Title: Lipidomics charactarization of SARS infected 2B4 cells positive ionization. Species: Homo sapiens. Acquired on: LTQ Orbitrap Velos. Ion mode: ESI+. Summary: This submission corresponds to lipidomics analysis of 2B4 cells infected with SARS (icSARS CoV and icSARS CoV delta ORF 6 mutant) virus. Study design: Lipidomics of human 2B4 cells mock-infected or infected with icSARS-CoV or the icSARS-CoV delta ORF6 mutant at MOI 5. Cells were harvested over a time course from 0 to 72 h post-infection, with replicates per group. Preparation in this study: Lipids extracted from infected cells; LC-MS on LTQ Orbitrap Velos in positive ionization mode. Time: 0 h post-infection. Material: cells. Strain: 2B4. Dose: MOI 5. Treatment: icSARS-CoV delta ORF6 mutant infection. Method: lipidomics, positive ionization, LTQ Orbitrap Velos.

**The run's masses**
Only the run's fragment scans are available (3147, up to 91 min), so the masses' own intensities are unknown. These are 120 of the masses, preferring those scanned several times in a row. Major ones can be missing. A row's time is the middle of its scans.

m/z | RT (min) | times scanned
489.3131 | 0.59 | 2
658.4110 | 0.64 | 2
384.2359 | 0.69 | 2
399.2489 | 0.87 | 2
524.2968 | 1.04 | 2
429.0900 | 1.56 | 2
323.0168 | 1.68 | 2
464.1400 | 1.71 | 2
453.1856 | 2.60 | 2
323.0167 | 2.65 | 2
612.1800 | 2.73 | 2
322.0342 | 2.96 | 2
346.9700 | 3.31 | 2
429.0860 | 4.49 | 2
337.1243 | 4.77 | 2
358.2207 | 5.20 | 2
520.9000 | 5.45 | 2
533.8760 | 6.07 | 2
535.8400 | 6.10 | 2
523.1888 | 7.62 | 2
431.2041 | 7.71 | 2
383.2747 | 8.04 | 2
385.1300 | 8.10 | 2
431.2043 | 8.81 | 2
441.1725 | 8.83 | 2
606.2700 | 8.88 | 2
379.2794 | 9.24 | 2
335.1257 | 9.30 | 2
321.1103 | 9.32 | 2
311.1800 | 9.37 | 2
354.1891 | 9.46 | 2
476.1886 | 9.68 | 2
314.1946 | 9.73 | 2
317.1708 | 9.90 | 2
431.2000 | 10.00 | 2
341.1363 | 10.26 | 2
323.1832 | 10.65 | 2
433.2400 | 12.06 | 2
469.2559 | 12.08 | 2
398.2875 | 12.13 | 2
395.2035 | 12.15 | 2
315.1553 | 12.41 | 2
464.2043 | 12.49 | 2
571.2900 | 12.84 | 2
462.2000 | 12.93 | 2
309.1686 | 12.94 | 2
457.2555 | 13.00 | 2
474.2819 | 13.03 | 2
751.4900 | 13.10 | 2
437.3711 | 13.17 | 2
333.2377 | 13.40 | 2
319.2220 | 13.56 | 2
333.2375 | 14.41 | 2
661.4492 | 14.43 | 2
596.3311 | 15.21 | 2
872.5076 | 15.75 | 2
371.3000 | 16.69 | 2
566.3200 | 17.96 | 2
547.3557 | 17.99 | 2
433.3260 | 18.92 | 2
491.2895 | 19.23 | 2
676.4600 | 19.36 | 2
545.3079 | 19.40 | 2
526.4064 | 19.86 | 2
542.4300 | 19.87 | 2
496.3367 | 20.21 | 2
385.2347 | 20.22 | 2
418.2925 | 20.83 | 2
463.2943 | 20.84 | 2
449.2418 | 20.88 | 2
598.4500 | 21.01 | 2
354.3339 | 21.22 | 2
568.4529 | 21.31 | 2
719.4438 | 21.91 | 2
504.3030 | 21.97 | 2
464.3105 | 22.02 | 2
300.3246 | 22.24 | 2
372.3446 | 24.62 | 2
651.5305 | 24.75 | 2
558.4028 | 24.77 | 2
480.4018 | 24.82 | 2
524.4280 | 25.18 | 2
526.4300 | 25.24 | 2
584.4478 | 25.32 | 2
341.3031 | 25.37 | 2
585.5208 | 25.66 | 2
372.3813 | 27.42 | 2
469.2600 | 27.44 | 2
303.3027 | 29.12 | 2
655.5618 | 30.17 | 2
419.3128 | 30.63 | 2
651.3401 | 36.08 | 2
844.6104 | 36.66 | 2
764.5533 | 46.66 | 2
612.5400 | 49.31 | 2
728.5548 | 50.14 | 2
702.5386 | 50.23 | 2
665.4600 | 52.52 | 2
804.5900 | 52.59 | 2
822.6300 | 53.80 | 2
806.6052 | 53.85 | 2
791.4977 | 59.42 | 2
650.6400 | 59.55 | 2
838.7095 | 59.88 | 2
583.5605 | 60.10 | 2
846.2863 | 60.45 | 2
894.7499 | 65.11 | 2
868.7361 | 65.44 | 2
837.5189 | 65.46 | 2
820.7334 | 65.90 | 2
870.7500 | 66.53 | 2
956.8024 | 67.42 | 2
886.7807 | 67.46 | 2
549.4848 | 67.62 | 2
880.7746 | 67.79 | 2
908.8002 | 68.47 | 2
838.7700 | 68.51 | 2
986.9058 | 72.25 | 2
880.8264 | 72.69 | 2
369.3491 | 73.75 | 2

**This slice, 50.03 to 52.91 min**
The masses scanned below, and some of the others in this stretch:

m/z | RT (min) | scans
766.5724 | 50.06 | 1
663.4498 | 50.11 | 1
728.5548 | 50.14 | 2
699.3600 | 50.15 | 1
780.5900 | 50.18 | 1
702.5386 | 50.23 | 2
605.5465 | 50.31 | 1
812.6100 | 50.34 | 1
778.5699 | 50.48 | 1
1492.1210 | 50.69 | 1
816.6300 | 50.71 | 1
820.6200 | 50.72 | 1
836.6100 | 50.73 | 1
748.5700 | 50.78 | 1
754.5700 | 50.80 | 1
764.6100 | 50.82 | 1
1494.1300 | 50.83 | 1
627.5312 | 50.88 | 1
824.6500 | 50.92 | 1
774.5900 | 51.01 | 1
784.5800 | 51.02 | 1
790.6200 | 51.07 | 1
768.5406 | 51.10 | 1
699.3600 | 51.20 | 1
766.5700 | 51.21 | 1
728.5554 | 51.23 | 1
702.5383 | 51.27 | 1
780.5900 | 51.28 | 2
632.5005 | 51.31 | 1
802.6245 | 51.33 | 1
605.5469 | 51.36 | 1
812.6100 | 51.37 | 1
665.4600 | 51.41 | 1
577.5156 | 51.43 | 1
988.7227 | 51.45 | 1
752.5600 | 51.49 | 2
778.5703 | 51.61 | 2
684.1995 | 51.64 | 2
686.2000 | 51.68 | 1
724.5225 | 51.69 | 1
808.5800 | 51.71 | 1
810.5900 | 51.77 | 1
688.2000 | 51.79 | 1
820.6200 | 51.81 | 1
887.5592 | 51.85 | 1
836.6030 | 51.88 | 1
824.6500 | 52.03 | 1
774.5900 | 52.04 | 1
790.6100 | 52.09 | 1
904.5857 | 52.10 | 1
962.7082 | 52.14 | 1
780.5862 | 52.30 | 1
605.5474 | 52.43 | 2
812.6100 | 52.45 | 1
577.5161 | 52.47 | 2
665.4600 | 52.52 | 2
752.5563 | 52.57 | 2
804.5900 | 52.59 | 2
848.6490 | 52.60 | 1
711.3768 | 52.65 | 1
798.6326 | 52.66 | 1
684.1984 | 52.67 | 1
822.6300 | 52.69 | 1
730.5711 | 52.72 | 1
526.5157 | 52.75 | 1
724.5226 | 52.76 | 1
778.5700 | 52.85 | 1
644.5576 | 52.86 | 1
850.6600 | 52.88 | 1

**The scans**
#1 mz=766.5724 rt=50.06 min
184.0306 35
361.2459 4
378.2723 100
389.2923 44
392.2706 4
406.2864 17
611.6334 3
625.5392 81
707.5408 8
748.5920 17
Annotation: Best ion formula, uncertain: C44H81NO7P+. A better scan would help confirm this.

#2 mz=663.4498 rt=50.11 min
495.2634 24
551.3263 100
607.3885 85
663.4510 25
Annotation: Tentatively Tris(2,4-di-tert-butylphenyl)phosphate, CC(C)(C)c1ccc(OP(=O)(Oc2ccc(C(C)(C)C)cc2C(C)(C)C)Oc2ccc(C(C)(C)C)cc2C(C)(C)C)c(C(C)(C)C)c1 (C42H63O4P, [M+H]+). (p = 0.50). Class: Organic phosphoric acids and derivatives.
Assigned peaks: 495.2634 = C30H40O4P+ | 551.3263 = C34H48O4P+ | 607.3885 = C38H56O4P+ (loss of C4H8) | 663.4510 = C42H64O4P+ precursor
Chance of each structure for C42H63O4P [M+H]+: Tris(2,4-di-tert-butylphenyl)phosphate, CC(C)(C)c1ccc(OP(=O)(Oc2ccc(C(C)(C)C)cc2C(C)(C)C)Oc2ccc(C(C)(C)C)cc2C(C)(C)C)c(C(C)(C)C)c1 (0.50) | not listed (0.50)

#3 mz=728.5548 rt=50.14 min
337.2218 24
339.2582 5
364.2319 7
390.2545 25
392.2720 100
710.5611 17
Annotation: Composition C41H79NO7P+; not identified further. A better scan would help confirm this.

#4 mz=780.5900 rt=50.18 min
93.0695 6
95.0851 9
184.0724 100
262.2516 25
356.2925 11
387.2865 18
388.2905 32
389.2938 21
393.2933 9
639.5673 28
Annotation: Best ion formula, uncertain: C45H83NO7P+. (p = 0.86). Class: Glycerophospholipids.
Assigned peaks: 93.0695 = C7H9+ | 95.0851 = C7H11+ | 184.0724 = C5H15NO4P+ | 262.2516 = C18H32N+ | 356.2925 = C24H38NO+ | 387.2865 = C25H39O3+ | 639.5673 = C43H75O3+

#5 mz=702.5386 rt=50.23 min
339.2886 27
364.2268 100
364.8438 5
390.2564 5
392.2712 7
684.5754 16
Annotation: Composition C39H77NO7P+; not identified further. A better scan would help confirm this.

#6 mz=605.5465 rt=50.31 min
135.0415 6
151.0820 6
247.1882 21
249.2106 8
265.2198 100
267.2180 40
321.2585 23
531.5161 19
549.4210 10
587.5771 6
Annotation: Best ion formula, uncertain: C39H73O4+. A better scan would help confirm this.

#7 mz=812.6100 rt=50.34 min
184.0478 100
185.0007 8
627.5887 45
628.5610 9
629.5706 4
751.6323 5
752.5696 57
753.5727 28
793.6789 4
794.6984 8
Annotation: Best ion formula, uncertain: C46H87NO8P+. A better scan would help confirm this. (p = 0.80).
Assigned peaks: 627.5887 = C39H79O5+ | 752.5696 = C44H81O7P+•

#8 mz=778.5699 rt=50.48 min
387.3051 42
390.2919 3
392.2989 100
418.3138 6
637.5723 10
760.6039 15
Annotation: Composition C45H81NO7P+; not identified further. A better scan would help confirm this.

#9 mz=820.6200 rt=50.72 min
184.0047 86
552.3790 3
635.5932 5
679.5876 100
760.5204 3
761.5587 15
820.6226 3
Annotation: Best ion formula, uncertain: C48H87NO7P+. A better scan would help confirm this.

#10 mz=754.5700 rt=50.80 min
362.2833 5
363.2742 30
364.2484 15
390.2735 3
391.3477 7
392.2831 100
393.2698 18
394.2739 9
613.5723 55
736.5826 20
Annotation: Composition C43H81NO7P+; not identified further. (p = 0.90). Class: Glycerophospholipids. A better scan would help confirm this.
Assigned peaks: 362.2833 = C26H36N+ | 394.2739 = C26H36NO2+

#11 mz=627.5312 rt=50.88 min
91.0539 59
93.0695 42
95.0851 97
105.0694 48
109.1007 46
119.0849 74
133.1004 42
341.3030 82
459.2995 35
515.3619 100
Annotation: Composition C41H71O4+; not identified further. (p = 0.96). Class: Glycerolipids.
Assigned peaks: 91.0539 = C7H7+ | 93.0695 = C7H9+ | 95.0851 = C7H11+ | 105.0694 = C8H9+ | 109.1007 = C8H13+ | 119.0849 = C9H11+ | 133.1004 = C10H13+ | 341.3030 = C21H41O3+

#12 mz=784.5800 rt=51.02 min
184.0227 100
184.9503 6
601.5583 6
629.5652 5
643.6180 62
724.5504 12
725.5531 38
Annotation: Best ion formula, uncertain: C44H83NO8P+. A better scan would help confirm this.

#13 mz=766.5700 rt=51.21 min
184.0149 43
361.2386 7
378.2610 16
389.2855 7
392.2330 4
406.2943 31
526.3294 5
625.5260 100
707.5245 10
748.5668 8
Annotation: Best ion formula, uncertain: C44H81NO7P+. This ion alone may not settle the call. (p = 0.68).
Assigned peaks: 184.0149 = C7H7NO3P+ | 378.2610 = C22H36NO4+ | 392.2330 = C22H35NO3P+ | 406.2943 = C24H40NO4+ | 625.5260 = C38H74O4P+ | 707.5245 = C41H74NO6P+•

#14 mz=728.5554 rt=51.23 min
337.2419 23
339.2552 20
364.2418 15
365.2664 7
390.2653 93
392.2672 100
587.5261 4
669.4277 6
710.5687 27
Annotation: Best ion formula, uncertain: C41H79NO7P+. (p = 0.87). Class: Glycerophospholipids. A better scan would help confirm this.
Assigned peaks: 339.2552 = C23H33NO+• | 365.2664 = C22H37O4+

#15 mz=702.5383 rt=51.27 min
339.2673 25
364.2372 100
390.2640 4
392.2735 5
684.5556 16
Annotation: Composition C39H77NO7P+; not identified further. (p = 0.95). Class: Glycerophospholipids. A better scan would help confirm this.
Assigned peaks: 339.2673 = C24H35O+

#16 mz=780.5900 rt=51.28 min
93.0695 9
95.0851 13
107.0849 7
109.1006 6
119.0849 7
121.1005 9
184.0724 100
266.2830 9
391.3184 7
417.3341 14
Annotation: Likely formula C45H82NO7P ([M+H]+, ion C45H83NO7P+). (p = 0.84). Class: Glycerophospholipids.
Assigned peaks: 93.0695 = C7H9+ | 95.0851 = C7H11+ | 107.0849 = C8H11+ | 109.1006 = C8H13+ | 119.0849 = C9H11+ | 121.1005 = C9H13+ | 184.0724 = C5H15NO4P+ | 266.2830 = C18H36N+ | 391.3184 = C25H43O3+ | 417.3341 = C27H45O3+

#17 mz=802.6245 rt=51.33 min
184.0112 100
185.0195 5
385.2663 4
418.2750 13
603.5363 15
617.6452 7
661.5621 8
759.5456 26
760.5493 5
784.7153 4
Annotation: Best ion formula, uncertain: C45H89NO8P+. A better scan would help confirm this. Some main peaks are unassigned, so the spectrum may be mixed.

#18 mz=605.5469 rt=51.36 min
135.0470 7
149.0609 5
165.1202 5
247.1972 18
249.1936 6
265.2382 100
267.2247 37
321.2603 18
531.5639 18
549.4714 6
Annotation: Composition C39H73O4+; not identified further. A better scan would help confirm this.

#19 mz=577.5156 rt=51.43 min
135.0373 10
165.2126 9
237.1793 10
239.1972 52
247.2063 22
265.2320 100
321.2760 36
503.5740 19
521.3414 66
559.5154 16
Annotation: Composition C37H69O4+; not identified further. A better scan would help confirm this.

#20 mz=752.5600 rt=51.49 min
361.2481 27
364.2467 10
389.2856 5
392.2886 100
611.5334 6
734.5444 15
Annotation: Composition C43H79NO7P+; not identified further. (p = 0.96). Class: Glycerophospholipids.
Assigned peaks: 361.2481 = C19H38O4P+ | 364.2467 = C21H34NO4+ | 392.2886 = C20H43NO4P+ | 734.5444 = C43H77NO6P+ (loss of H2O)

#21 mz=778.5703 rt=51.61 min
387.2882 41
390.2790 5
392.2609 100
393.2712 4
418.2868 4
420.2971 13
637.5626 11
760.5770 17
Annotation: Best ion formula, uncertain: C45H81NO7P+. (p = 0.80).
Assigned peaks: 387.2882 = C25H39O3+ | 390.2790 = C27H36NO+ | 637.5626 = C40H78O3P+

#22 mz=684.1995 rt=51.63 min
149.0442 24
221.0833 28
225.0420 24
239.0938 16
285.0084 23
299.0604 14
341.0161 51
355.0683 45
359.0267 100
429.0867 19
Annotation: Likely siloxane background ion. (p = 0.95)

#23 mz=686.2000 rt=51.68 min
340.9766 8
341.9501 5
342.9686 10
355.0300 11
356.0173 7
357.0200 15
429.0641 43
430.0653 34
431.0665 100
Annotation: Likely siloxane background ion. A better scan would help confirm this. (p = 0.92)

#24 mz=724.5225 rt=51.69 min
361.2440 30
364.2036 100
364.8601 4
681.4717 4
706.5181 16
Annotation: Best ion formula, uncertain: C41H75NO7P+. A better scan would help confirm this.

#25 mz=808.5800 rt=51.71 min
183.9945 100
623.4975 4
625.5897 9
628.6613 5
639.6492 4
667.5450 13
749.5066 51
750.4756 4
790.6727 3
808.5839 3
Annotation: A weak lead: PC 38:5, C46H82NO8P, [M+H]+. A better scan would help confirm this. (p = 0.66).
Assigned peaks: 625.5897 = C43H77O2+ | 749.5066 = C43H74O8P+ (loss of C3H9N) | 808.5839 = C46H83NO8P+ precursor

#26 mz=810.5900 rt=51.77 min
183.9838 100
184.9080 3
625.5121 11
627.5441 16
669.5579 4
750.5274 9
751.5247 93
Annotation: Best ion formula, uncertain: C46H83NO8P+. What was isolated is the M+2 isotope of that ion. (p = 0.51)

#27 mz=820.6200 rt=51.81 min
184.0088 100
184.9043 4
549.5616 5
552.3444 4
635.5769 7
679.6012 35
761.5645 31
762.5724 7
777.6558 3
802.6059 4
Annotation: Best ion formula, uncertain: C48H87NO7P+. A better scan would help confirm this.

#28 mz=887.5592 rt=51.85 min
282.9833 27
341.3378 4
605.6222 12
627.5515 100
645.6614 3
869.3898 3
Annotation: Likely formula C45H85O13P ([M+Na]+, ion C45H85NaO13P+). A better scan would help confirm this. (p = 0.74).
Assigned peaks: 605.6222 = C41H81O2+ | 627.5515 = C38H75O6+

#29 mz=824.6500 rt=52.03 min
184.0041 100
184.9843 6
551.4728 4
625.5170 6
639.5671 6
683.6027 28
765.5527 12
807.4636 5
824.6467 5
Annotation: Best ion formula, uncertain: C48H91NO7P+.

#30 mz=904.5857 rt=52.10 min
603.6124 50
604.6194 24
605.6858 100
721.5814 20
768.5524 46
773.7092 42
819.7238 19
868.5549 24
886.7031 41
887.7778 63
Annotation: Best ion formula, uncertain: C47H87NO13P+. A better scan would help confirm this.

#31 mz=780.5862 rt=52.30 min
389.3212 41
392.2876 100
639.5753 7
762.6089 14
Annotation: Best ion formula, uncertain: C45H83NO7P+.

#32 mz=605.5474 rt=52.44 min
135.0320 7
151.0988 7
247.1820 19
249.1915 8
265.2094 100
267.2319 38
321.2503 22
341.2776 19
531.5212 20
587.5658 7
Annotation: Composition C39H73O4+; not identified further. A better scan would help confirm this.

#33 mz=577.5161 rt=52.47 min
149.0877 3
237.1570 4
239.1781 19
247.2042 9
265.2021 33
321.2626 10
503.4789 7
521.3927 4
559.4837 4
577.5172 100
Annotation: Composition C37H69O4+; not identified further. A better scan would help confirm this.

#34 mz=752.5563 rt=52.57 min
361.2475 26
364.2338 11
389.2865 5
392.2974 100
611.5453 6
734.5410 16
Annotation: Best ion formula, uncertain: C43H79NO7P+.

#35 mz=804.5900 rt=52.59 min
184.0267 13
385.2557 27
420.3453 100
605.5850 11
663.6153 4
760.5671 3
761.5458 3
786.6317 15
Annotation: Composition C47H83NO7P+; not identified further. (p = 0.98). Class: Glycerophospholipids. A better scan would help confirm this.
Assigned peaks: 184.0267 = C8H9O3P+• | 420.3453 = C26H46NO3+ | 605.5850 = C40H77O3+

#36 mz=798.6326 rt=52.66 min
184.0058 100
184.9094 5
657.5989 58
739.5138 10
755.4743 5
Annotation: Best ion formula, uncertain: C46H89NO7P+. (p = 0.72)

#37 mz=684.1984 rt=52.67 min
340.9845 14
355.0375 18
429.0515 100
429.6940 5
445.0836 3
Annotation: Likely siloxane background ion. A better scan would help confirm this. (p = 0.93)

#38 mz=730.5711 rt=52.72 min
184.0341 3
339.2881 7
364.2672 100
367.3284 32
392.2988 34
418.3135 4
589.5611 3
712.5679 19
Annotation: Best ion formula, uncertain: C41H81NO7P+.

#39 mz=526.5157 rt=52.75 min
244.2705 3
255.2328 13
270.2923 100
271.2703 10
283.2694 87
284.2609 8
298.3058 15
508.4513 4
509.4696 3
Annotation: Composition C33H68NO3+; not identified further. A better scan would help confirm this.

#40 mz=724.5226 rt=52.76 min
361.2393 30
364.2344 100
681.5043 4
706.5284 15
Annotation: Best ion formula, uncertain: C41H75NO7P+. (p = 0.75). Class: Glycerophospholipids. A better scan would help confirm this.
Assigned peaks: 361.2393 = C25H31NO+•

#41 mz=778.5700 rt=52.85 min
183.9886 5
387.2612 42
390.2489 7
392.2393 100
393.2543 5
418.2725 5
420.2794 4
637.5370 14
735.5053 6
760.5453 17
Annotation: Best ion formula, uncertain: C45H81NO7P+. A better scan would help confirm this.

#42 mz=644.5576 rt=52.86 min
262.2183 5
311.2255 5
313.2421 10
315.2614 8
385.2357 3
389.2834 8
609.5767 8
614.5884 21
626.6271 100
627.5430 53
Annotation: Best ion formula, uncertain: C41H74NO4+. A better scan would help confirm this. Some main peaks are unassigned, so the spectrum may be mixed.

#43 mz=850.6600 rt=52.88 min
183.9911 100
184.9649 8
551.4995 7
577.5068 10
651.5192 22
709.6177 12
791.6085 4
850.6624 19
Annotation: A weak lead: PC 42:3, C50H94NO8P, [M+H-H2O]+. A better scan would help confirm this. (p = 0.66).
Assigned peaks: 183.9911 = C7H5O4P+• | 551.4995 = C35H67O4+ | 850.6624 = C50H93NO7P+ precursor

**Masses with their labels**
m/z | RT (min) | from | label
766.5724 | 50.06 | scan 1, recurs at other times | tentatively C44H81NO7P+ (perhaps background, or a peak's tail)
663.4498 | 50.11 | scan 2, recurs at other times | tentatively Tris(2,4-di-tert-butylphenyl)phosphate, C42H63O4P [M+H]+, usually a lab contaminant (perhaps background, or a peak's tail)
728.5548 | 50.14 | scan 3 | probably C41H79NO7P+
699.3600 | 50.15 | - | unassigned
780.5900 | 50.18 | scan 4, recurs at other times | tentatively C45H83NO7P+ (perhaps background, or a peak's tail)
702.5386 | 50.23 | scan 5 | probably C39H77NO7P+
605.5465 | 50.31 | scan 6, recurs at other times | tentatively C39H73O4+ (perhaps background, or a peak's tail)
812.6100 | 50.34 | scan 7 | tentatively C46H87NO8P+
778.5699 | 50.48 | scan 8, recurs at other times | probably C45H81NO7P+ (perhaps background, or a peak's tail)
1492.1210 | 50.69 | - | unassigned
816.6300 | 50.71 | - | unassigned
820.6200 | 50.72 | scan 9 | tentatively C48H87NO7P+
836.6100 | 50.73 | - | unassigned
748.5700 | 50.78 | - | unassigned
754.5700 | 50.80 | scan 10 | probably C43H81NO7P+
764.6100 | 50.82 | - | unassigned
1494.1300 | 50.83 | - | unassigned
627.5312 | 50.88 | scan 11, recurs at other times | C41H71O4+ (perhaps background, or a peak's tail)
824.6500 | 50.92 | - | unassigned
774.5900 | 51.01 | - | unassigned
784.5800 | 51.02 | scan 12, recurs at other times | tentatively C44H83NO8P+ (perhaps background, or a peak's tail)
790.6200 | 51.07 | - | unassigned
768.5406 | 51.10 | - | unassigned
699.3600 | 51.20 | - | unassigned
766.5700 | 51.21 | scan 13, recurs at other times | tentatively C44H81NO7P+ (perhaps background, or a peak's tail)
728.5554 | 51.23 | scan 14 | tentatively C41H79NO7P+
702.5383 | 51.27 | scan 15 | probably C39H77NO7P+
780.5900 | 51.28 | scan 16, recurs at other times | probably C45H82NO7P [M+H]+ (perhaps background, or a peak's tail)
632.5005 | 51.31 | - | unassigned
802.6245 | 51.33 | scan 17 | tentatively C45H89NO8P+ (the spectrum may be mixed)
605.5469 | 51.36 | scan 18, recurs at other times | probably C39H73O4+ (perhaps background, or a peak's tail)
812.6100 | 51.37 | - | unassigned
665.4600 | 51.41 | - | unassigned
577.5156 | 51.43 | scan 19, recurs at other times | probably C37H69O4+ (perhaps background, or a peak's tail)
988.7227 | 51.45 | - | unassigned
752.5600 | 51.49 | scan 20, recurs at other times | C43H79NO7P+ (perhaps background, or a peak's tail)
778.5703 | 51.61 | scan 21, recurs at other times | tentatively C45H81NO7P+ (perhaps background, or a peak's tail)
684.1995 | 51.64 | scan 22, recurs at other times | probably a siloxane background ion (perhaps background, or a peak's tail)
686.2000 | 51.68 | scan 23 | probably a siloxane background ion
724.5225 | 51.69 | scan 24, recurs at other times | tentatively C41H75NO7P+ (perhaps background, or a peak's tail)
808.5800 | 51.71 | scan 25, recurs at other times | tentatively PC 38:5, C46H82NO8P [M+H]+ (perhaps background, or a peak's tail)
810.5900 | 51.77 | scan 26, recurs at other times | perhaps an isotope peak of C46H83NO8P+ (perhaps background, or a peak's tail)
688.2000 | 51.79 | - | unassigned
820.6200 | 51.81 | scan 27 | tentatively C48H87NO7P+
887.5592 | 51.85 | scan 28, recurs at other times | probably C45H85O13P [M+Na]+ (perhaps background, or a peak's tail)
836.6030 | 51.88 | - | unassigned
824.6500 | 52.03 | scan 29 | tentatively C48H91NO7P+
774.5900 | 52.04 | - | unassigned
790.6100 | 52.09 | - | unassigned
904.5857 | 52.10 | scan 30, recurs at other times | tentatively C47H87NO13P+ (perhaps background, or a peak's tail)
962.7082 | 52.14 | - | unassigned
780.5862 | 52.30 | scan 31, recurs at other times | tentatively C45H83NO7P+ (perhaps background, or a peak's tail)
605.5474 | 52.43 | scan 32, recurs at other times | probably C39H73O4+ (perhaps background, or a peak's tail)
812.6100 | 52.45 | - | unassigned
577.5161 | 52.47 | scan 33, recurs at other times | probably C37H69O4+ (perhaps background, or a peak's tail)
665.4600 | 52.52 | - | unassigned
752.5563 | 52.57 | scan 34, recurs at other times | tentatively C43H79NO7P+ (perhaps background, or a peak's tail)
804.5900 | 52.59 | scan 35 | probably C47H83NO7P+
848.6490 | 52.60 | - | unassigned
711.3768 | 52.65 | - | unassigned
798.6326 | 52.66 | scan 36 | tentatively C46H89NO7P+
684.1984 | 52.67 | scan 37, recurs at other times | probably a siloxane background ion (perhaps background, or a peak's tail)
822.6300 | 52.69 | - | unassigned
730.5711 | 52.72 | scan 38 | tentatively C41H81NO7P+
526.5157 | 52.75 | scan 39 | probably C33H68NO3+
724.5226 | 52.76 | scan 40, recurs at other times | tentatively C41H75NO7P+ (perhaps background, or a peak's tail)
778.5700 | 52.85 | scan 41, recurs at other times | tentatively C45H81NO7P+ (perhaps background, or a peak's tail)
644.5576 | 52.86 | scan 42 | tentatively C41H74NO4+ (the spectrum may be mixed)
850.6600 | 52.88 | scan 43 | tentatively PC 42:3, C50H94NO8P [M+H-H2O]+